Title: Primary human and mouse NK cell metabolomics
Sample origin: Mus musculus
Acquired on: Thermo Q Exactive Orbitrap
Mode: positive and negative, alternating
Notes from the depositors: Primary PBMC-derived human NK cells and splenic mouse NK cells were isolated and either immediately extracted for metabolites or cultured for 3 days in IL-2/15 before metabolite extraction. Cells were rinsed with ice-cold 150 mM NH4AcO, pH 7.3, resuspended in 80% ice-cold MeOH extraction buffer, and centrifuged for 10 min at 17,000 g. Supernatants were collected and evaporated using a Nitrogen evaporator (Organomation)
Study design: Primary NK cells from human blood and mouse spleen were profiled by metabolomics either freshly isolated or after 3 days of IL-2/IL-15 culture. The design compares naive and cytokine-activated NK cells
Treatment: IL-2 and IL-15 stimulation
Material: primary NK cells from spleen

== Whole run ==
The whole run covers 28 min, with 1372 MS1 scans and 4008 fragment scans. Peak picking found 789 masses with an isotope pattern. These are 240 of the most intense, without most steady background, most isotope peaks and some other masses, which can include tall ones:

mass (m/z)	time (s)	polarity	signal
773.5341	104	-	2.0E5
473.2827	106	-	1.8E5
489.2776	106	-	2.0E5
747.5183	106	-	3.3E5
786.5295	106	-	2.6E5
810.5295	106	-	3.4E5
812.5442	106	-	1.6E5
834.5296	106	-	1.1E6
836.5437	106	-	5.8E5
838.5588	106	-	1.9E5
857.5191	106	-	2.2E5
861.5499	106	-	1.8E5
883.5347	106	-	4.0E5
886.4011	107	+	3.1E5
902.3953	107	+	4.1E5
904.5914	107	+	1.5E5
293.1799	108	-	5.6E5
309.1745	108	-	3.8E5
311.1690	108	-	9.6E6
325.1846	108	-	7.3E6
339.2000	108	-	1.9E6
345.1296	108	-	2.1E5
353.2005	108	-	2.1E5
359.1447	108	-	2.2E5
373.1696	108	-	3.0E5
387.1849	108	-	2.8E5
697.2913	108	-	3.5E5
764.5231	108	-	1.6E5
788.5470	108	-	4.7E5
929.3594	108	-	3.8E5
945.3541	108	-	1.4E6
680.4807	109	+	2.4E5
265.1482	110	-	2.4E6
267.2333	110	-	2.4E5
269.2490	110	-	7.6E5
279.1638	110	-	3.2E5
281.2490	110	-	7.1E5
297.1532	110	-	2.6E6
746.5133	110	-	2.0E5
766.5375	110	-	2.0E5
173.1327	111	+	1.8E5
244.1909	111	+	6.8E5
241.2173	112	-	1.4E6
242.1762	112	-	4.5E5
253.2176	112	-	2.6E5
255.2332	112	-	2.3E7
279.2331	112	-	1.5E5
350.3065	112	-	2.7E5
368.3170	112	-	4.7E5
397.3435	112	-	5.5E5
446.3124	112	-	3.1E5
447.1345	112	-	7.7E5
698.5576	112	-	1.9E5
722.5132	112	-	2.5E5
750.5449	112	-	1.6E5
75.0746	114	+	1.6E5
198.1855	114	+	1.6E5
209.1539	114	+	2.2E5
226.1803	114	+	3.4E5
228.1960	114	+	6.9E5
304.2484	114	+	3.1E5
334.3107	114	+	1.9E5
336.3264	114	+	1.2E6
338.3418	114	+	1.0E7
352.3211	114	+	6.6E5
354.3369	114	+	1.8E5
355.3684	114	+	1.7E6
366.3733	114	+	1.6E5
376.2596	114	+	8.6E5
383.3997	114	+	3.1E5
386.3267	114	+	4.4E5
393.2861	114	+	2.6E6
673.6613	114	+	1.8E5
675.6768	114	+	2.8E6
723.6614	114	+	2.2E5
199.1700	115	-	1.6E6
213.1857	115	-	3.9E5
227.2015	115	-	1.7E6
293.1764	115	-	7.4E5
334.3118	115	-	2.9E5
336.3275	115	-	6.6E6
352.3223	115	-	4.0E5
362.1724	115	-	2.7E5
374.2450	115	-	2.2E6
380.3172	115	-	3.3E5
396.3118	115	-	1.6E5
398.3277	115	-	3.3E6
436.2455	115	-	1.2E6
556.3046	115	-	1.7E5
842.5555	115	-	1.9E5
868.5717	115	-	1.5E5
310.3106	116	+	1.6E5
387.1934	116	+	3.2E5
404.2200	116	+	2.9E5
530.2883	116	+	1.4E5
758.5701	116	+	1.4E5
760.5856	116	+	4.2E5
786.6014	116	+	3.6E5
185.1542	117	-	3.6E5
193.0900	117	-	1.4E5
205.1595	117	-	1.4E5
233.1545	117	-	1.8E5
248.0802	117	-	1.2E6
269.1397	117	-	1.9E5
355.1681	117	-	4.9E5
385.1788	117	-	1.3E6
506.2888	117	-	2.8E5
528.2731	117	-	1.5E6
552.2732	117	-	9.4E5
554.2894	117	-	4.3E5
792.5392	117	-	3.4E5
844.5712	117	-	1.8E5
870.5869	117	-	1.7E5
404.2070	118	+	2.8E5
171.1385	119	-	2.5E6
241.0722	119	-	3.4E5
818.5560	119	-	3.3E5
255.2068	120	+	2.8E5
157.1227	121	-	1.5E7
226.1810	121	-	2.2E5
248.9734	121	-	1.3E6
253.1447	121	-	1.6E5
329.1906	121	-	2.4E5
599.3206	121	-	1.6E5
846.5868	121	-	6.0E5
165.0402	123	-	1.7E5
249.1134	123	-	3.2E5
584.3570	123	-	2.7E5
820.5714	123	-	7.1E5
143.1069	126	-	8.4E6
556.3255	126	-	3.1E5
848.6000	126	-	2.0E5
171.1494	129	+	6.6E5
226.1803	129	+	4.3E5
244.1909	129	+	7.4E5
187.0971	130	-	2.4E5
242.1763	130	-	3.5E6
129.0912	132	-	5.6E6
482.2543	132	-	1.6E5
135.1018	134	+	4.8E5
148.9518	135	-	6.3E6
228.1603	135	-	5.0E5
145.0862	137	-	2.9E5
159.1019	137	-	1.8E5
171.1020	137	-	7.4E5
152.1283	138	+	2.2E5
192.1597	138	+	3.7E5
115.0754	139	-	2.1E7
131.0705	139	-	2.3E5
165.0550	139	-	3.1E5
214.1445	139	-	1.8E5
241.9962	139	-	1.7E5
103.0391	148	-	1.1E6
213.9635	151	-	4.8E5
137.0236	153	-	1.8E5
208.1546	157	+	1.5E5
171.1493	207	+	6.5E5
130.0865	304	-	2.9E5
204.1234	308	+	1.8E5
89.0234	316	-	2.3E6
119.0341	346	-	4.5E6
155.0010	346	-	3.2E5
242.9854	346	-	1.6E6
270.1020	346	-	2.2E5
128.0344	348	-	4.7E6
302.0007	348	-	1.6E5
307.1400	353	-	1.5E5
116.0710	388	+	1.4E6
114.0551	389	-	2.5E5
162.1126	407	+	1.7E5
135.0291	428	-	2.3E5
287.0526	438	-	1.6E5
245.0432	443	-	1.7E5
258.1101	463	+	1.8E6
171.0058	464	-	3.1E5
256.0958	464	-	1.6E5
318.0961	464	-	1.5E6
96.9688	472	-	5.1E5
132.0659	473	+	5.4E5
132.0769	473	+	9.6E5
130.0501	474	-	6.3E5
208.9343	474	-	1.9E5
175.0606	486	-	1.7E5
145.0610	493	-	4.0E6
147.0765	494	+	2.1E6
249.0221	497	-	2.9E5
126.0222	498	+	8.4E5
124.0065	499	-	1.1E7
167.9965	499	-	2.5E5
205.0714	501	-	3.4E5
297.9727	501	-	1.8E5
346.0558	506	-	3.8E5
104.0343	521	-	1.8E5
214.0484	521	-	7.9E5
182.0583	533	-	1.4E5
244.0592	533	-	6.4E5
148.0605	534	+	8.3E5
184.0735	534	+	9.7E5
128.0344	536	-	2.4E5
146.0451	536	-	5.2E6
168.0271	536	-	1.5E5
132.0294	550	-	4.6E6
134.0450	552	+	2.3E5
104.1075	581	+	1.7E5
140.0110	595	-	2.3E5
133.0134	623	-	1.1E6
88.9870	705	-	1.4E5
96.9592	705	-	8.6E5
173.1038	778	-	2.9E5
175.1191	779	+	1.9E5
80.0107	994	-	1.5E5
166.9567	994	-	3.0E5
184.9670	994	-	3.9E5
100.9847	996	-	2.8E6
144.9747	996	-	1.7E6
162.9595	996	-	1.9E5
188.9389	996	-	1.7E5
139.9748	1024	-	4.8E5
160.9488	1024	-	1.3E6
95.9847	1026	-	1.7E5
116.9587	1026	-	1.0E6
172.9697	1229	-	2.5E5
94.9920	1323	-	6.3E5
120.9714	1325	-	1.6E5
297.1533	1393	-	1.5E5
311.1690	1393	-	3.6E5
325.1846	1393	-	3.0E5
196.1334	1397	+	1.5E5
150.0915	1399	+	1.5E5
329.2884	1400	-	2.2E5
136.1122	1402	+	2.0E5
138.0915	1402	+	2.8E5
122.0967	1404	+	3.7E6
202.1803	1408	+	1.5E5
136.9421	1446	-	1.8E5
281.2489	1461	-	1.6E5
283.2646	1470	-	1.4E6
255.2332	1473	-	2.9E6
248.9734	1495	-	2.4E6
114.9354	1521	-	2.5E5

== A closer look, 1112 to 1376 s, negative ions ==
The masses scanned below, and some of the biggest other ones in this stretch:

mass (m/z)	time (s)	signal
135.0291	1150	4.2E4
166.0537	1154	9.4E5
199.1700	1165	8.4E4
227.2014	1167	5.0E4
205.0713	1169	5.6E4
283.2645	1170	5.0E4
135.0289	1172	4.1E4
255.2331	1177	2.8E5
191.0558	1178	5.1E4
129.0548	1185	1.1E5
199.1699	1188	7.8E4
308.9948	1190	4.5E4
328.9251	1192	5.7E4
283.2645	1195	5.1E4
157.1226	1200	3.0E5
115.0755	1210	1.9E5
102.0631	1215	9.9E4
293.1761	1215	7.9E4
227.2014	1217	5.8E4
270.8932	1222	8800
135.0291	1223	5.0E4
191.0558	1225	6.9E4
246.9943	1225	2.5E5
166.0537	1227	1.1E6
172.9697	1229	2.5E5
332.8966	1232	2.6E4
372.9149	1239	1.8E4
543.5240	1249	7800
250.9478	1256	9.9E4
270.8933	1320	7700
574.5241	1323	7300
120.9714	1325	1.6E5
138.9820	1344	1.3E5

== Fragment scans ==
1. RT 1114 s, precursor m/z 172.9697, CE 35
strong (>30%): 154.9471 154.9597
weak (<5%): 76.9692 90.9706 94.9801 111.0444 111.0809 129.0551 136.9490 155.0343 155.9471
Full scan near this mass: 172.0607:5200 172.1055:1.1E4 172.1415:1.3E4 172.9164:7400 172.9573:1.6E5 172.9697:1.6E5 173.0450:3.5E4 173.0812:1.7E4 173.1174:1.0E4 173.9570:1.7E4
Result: Likely inorganic or metal-containing ion. The spectrum may be mixed.

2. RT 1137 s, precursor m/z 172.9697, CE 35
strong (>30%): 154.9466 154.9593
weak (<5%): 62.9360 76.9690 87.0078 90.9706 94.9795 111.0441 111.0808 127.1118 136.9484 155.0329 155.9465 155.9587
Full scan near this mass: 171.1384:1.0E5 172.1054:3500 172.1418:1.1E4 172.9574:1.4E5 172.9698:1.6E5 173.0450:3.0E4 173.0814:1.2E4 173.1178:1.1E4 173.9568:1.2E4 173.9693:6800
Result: Likely inorganic or metal-containing ion. The spectrum may be mixed.

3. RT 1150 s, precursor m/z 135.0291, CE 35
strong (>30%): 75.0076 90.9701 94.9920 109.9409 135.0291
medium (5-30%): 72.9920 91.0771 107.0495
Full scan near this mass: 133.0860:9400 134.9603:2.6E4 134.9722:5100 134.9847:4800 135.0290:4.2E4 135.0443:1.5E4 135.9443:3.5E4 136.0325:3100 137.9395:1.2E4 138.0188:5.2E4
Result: Precursor loses C2H4O2 to 75.0076. Fragments with one fitting formula: 75.0076 C2H3O3-, 72.9920 C2HO3-. Formula: undetermined. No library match. The spectrum may be mixed.

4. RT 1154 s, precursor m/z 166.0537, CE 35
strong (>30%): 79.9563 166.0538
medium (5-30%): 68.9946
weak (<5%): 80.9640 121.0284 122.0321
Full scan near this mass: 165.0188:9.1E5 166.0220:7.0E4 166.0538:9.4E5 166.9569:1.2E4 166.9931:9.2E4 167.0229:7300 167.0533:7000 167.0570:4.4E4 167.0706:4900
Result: Candidate ion formulas, none certain: C5H12NO3S-, score 0.45. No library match.

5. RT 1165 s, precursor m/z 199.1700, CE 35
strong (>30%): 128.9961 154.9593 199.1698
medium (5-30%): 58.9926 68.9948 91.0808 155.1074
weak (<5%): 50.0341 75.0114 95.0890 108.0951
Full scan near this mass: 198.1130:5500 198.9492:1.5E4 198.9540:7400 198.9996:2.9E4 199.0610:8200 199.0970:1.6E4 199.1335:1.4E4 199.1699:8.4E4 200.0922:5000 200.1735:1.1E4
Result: The ion is C12H23O2-. The spectrum may be mixed.

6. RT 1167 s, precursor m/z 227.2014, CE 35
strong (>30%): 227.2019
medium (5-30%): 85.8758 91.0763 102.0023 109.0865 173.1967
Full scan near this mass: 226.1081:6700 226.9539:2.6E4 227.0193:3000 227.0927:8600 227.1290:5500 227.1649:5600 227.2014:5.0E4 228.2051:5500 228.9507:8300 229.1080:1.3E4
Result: Best ion formula, uncertain: C14H27O2-.

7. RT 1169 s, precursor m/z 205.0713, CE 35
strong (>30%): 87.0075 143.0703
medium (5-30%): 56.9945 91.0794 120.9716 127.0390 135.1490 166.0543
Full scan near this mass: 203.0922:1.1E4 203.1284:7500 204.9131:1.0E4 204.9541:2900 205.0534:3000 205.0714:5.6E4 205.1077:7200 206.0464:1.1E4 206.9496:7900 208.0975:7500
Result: The ion is C8H13O6-.

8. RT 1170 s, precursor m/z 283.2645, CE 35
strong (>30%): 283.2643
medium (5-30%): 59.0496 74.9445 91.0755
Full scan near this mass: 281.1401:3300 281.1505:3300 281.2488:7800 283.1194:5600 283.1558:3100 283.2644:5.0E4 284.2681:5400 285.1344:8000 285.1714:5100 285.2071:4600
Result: Best ion formula, uncertain: C18H35O2-.
Structure candidates for C18H36O2 [M-H]-, most likely first:
- stearic acid, CCCCCCCCCCCCCCCCCC(=O)O (36%)
- other (64%)
Annotated peaks:
- m/z 59.0496 C3H7O-
- m/z 91.0755 C4H11O2-
- m/z 283.2643 C18H35O2- precursor

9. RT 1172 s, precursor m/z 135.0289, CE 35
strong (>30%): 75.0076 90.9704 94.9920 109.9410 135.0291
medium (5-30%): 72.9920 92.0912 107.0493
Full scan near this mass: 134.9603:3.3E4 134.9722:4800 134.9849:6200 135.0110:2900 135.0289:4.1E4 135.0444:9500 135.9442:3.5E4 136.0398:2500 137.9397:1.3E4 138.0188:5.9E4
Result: Precursor loses C2H4O2 to 75.0076. Fragments with one fitting formula: 75.0076 C2H3O3-, 72.9920 C2HO3-. Formula: undetermined. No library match. The spectrum may be mixed.

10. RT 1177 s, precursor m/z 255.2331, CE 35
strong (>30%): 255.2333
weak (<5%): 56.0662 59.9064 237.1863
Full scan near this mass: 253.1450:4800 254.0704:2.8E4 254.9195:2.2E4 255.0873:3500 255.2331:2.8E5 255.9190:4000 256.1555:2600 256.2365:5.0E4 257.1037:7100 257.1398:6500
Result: Best ion formula, uncertain: C16H31O2-.

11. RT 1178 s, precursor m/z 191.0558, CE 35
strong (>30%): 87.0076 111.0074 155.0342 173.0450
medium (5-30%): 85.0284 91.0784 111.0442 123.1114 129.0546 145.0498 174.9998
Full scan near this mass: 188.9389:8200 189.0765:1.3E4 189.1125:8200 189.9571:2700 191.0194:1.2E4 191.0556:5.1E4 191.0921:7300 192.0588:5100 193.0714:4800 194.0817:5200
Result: Best ion formula, uncertain: C7H11O6-.
Annotated peaks:
- m/z 85.0284 C4H5O2-
- m/z 87.0076 C3H3O3-
- m/z 91.0784 C4H11O2- (loss of C3O4)
- m/z 111.0442 C6H7O2- (loss of CH4O4)
- m/z 129.0546 C6H9O3- (loss of CH2O3)
- m/z 145.0498 C6H9O4- (loss of CH2O2)
- m/z 155.0342 C7H7O4- (loss of 2 H2O)
- m/z 173.0450 C7H9O5- (loss of H2O)

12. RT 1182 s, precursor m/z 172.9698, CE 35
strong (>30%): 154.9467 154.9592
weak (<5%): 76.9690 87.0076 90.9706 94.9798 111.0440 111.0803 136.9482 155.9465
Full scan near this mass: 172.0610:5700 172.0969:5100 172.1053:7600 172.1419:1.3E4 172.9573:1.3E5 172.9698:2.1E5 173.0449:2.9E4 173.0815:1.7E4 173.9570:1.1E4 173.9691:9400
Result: Likely inorganic or metal-containing ion.

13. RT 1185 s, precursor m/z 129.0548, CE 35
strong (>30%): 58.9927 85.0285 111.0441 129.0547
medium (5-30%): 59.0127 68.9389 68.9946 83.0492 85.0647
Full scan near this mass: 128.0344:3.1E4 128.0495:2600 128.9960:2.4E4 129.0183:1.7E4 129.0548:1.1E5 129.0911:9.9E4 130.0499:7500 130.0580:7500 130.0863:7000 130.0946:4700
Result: Best ion formula, uncertain: C6H9O3-. The spectrum may be mixed.
Annotated peaks:
- m/z 59.0127 C2H3O2- (loss of C4H6O)
- m/z 83.0492 C5H7O- (loss of CH2O2)
- m/z 85.0285 C4H5O2- (loss of C2H4O)
- m/z 85.0647 C5H9O- (loss of CO2)
- m/z 111.0441 C6H7O2- (loss of H2O)
- m/z 129.0547 C6H9O3- precursor

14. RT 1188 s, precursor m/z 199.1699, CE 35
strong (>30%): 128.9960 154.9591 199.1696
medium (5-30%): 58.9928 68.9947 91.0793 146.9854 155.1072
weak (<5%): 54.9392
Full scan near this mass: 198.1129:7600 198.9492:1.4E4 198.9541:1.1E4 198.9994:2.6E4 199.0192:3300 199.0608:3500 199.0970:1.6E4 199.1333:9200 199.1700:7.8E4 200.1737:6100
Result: The ion is C12H23O2-. The spectrum may be mixed.

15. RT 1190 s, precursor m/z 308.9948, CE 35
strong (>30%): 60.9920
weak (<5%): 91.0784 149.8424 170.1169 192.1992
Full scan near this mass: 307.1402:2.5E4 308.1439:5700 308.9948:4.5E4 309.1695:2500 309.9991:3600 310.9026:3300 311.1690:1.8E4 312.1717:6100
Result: Candidate ion formulas, none certain: C9H11O8P2-, score 0.41. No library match.

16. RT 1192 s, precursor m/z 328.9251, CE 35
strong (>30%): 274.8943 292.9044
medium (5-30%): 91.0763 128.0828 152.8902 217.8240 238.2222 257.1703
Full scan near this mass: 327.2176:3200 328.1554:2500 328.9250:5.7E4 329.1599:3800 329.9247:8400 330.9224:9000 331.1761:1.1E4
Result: Likely inorganic or metal-containing ion.

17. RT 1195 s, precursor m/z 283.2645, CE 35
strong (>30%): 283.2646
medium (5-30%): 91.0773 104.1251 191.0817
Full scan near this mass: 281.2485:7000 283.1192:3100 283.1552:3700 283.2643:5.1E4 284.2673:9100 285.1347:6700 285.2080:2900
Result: Best ion formula, uncertain: C18H35O2-.

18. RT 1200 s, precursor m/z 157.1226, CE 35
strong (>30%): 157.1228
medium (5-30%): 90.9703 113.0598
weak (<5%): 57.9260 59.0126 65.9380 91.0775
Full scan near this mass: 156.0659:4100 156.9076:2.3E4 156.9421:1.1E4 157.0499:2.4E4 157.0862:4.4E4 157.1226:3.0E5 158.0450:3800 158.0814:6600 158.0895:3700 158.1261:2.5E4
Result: Fragments with one fitting formula: 91.0775 C4H11O2-, 59.0126 C2H3O2-. Formula: undetermined. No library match.

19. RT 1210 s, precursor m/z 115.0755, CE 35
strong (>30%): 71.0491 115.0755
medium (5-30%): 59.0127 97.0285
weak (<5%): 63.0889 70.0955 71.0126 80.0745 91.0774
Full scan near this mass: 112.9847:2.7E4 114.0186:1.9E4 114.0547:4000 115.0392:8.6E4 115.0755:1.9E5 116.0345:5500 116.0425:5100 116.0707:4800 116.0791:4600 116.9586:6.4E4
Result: Precursor loses C4H8 to 59.0127. Candidate ion formulas, none certain: C6H11O2-, score 0.65. If right, neutral C6H12O2, [M-H]-. If C6H11O2-: peaks explained: 71.0491 C4H7O-, 71.0126 C3H3O2-, 59.0127 C2H3O2-. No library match.

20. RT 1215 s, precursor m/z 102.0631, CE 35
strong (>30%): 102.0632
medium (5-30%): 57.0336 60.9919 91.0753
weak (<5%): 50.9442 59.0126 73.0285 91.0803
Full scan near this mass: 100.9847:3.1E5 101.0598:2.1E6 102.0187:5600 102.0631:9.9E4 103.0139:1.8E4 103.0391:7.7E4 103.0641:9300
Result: Formula: undetermined. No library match.

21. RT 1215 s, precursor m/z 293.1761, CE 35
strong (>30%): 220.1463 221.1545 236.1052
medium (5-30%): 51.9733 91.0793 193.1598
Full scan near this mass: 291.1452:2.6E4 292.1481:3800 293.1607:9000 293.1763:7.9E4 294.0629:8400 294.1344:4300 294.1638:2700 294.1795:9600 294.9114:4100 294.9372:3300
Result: [M-H]- of C17H26O4; a weak lead is CC(C)(C)C1=CC(O)(CCC(=O)O)C=C(C(C)(C)C)C1=O or something close to it.
Structure candidates for C17H26O4 [M-H]-, most likely first:
- CC(C)(C)C1=CC(O)(CCC(=O)O)C=C(C(C)(C)C)C1=O (33%)
- 2-(3,5-ditert-butyl-4-hydroxyphenoxy)propanoic acid, CC(Oc1cc(C(C)(C)C)c(O)c(C(C)(C)C)c1)C(=O)O (10%)
- other (57%)
Annotated peaks:
- m/z 193.1598 C13H21O-
- m/z 221.1545 C14H21O2- (loss of C3H4O2)

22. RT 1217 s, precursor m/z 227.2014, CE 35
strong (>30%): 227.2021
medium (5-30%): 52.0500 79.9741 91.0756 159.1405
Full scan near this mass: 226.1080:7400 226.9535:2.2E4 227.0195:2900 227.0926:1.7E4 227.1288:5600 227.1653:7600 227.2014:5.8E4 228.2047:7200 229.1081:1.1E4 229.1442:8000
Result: Best ion formula, uncertain: C14H27O2-.
Annotated peaks:
- m/z 91.0756 C4H11O2-
- m/z 159.1405 C9H19O2- (loss of C5H8)
- m/z 227.2021 C14H27O2- precursor

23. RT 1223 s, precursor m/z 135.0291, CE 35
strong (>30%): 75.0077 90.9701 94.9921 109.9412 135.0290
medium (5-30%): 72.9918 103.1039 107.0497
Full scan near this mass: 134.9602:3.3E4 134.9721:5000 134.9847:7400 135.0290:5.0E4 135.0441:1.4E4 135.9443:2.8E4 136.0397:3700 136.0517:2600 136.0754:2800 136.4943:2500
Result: Precursor loses C2H4O2 to 75.0077. Fragments with one fitting formula: 75.0077 C2H3O3-, 72.9918 C2HO3-. Formula: undetermined. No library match. The spectrum may be mixed.

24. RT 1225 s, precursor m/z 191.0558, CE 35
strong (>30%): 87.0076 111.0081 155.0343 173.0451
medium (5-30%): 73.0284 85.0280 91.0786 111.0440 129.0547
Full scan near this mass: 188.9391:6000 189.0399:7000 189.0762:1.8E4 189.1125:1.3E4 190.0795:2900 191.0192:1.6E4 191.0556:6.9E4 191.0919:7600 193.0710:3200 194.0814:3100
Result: Best ion formula, uncertain: C7H11O6-.
Annotated peaks:
- m/z 73.0284 C3H5O2-
- m/z 87.0076 C3H3O3-
- m/z 91.0786 C4H11O2- (loss of C3O4)
- m/z 111.0081 C5H3O3-
- m/z 111.0440 C6H7O2- (loss of CH4O4)
- m/z 129.0547 C6H9O3- (loss of CH2O3)
- m/z 155.0343 C7H7O4- (loss of 2 H2O)
- m/z 173.0451 C7H9O5- (loss of H2O)

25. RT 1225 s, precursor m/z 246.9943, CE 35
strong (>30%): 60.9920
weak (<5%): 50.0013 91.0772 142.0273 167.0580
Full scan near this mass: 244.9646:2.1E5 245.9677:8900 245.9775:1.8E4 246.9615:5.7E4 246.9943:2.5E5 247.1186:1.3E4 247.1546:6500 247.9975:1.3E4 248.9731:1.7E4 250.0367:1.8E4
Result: Best ion formula, uncertain: C10H9Cl2O3-.
Structure candidates for C10H10Cl2O3 [M-H]-, most likely first:
- 4-(2,4-Dichlorophenoxy)butanoic acid, O=C(O)CCCOc1ccc(Cl)cc1Cl (30%)
- other (70%)
Annotated peaks:
- m/z 60.9920 CHO3-

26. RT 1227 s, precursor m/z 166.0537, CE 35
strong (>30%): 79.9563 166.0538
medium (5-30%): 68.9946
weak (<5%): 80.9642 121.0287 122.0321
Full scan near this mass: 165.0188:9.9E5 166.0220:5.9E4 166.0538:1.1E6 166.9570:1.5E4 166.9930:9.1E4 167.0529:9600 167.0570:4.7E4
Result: Candidate ion formulas, none certain: C5H12NO3S-, score 0.55. If right, neutral C5H13NO3S, [M-H]-. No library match.

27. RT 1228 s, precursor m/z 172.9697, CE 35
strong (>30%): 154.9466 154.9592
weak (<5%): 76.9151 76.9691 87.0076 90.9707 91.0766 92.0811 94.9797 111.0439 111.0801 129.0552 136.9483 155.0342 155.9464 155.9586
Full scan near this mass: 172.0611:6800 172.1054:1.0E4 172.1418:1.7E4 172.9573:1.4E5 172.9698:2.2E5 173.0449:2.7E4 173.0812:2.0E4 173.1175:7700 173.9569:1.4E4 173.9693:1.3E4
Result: Likely inorganic or metal-containing ion.

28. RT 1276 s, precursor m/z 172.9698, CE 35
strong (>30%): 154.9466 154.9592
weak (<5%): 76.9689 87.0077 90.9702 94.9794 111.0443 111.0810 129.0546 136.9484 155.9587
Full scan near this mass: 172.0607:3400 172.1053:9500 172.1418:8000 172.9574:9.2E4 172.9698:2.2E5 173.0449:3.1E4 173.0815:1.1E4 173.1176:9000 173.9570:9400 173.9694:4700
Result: Likely inorganic or metal-containing ion.

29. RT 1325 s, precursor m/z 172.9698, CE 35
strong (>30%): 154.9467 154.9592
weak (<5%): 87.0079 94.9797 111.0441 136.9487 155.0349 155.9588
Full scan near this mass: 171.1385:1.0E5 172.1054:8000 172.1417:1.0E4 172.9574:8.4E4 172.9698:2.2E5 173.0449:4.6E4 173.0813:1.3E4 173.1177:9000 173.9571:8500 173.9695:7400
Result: Likely inorganic or metal-containing ion.

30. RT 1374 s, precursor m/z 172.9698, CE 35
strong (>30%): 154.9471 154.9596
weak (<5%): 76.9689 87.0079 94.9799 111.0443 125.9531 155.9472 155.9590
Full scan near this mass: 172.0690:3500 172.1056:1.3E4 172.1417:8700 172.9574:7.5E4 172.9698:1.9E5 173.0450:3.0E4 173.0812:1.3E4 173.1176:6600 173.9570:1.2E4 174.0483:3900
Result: Likely inorganic or metal-containing ion.

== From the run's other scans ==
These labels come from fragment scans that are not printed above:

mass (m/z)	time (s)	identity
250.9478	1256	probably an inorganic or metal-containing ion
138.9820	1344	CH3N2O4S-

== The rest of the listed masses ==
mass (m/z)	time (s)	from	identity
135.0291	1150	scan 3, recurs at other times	unassigned (perhaps background, or a peak's tail)
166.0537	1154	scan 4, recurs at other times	unassigned (perhaps background, or a peak's tail)
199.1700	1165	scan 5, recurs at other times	probably C12H23O2- (the spectrum may be mixed) (perhaps background, or a peak's tail)
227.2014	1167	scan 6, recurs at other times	tentatively C14H27O2- (perhaps background, or a peak's tail)
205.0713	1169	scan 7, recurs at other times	probably C8H13O6- (perhaps background, or a peak's tail)
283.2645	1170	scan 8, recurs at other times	tentatively C18H35O2- (perhaps background, or a peak's tail)
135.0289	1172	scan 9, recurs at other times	unassigned (perhaps background, or a peak's tail)
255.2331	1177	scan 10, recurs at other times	tentatively C16H31O2- (perhaps background, or a peak's tail)
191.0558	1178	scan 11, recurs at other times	tentatively C7H11O6- (perhaps background, or a peak's tail)
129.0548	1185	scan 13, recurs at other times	tentatively C6H9O3- (the spectrum may be mixed) (perhaps background, or a peak's tail)
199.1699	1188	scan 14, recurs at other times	probably C12H23O2- (the spectrum may be mixed) (perhaps background, or a peak's tail)
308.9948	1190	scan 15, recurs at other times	unassigned (perhaps background, or a peak's tail)
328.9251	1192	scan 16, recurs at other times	probably an inorganic or metal-containing ion (perhaps background, or a peak's tail)
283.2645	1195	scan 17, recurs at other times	tentatively C18H35O2- (perhaps background, or a peak's tail)
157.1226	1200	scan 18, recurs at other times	unassigned (perhaps background, or a peak's tail)
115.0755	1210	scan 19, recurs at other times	unassigned (perhaps background, or a peak's tail)
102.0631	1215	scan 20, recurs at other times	unassigned (perhaps background, or a peak's tail)
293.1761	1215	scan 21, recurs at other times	tentatively CC(C)(C)C1=CC(O)(CCC(=O)O)C=C(C(C)(C)C)C1=O or an isomer, C17H26O4 [M-H]-, usually a lab contaminant (perhaps background, or a peak's tail)
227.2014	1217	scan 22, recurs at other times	tentatively C14H27O2- (perhaps background, or a peak's tail)
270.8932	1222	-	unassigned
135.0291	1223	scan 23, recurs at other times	unassigned (perhaps background, or a peak's tail)
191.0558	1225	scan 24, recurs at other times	tentatively C7H11O6- (perhaps background, or a peak's tail)
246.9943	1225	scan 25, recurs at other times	tentatively C10H9Cl2O3- (perhaps background, or a peak's tail)
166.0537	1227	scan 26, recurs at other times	unassigned (perhaps background, or a peak's tail)
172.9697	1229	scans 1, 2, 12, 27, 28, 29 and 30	probably an inorganic or metal-containing ion
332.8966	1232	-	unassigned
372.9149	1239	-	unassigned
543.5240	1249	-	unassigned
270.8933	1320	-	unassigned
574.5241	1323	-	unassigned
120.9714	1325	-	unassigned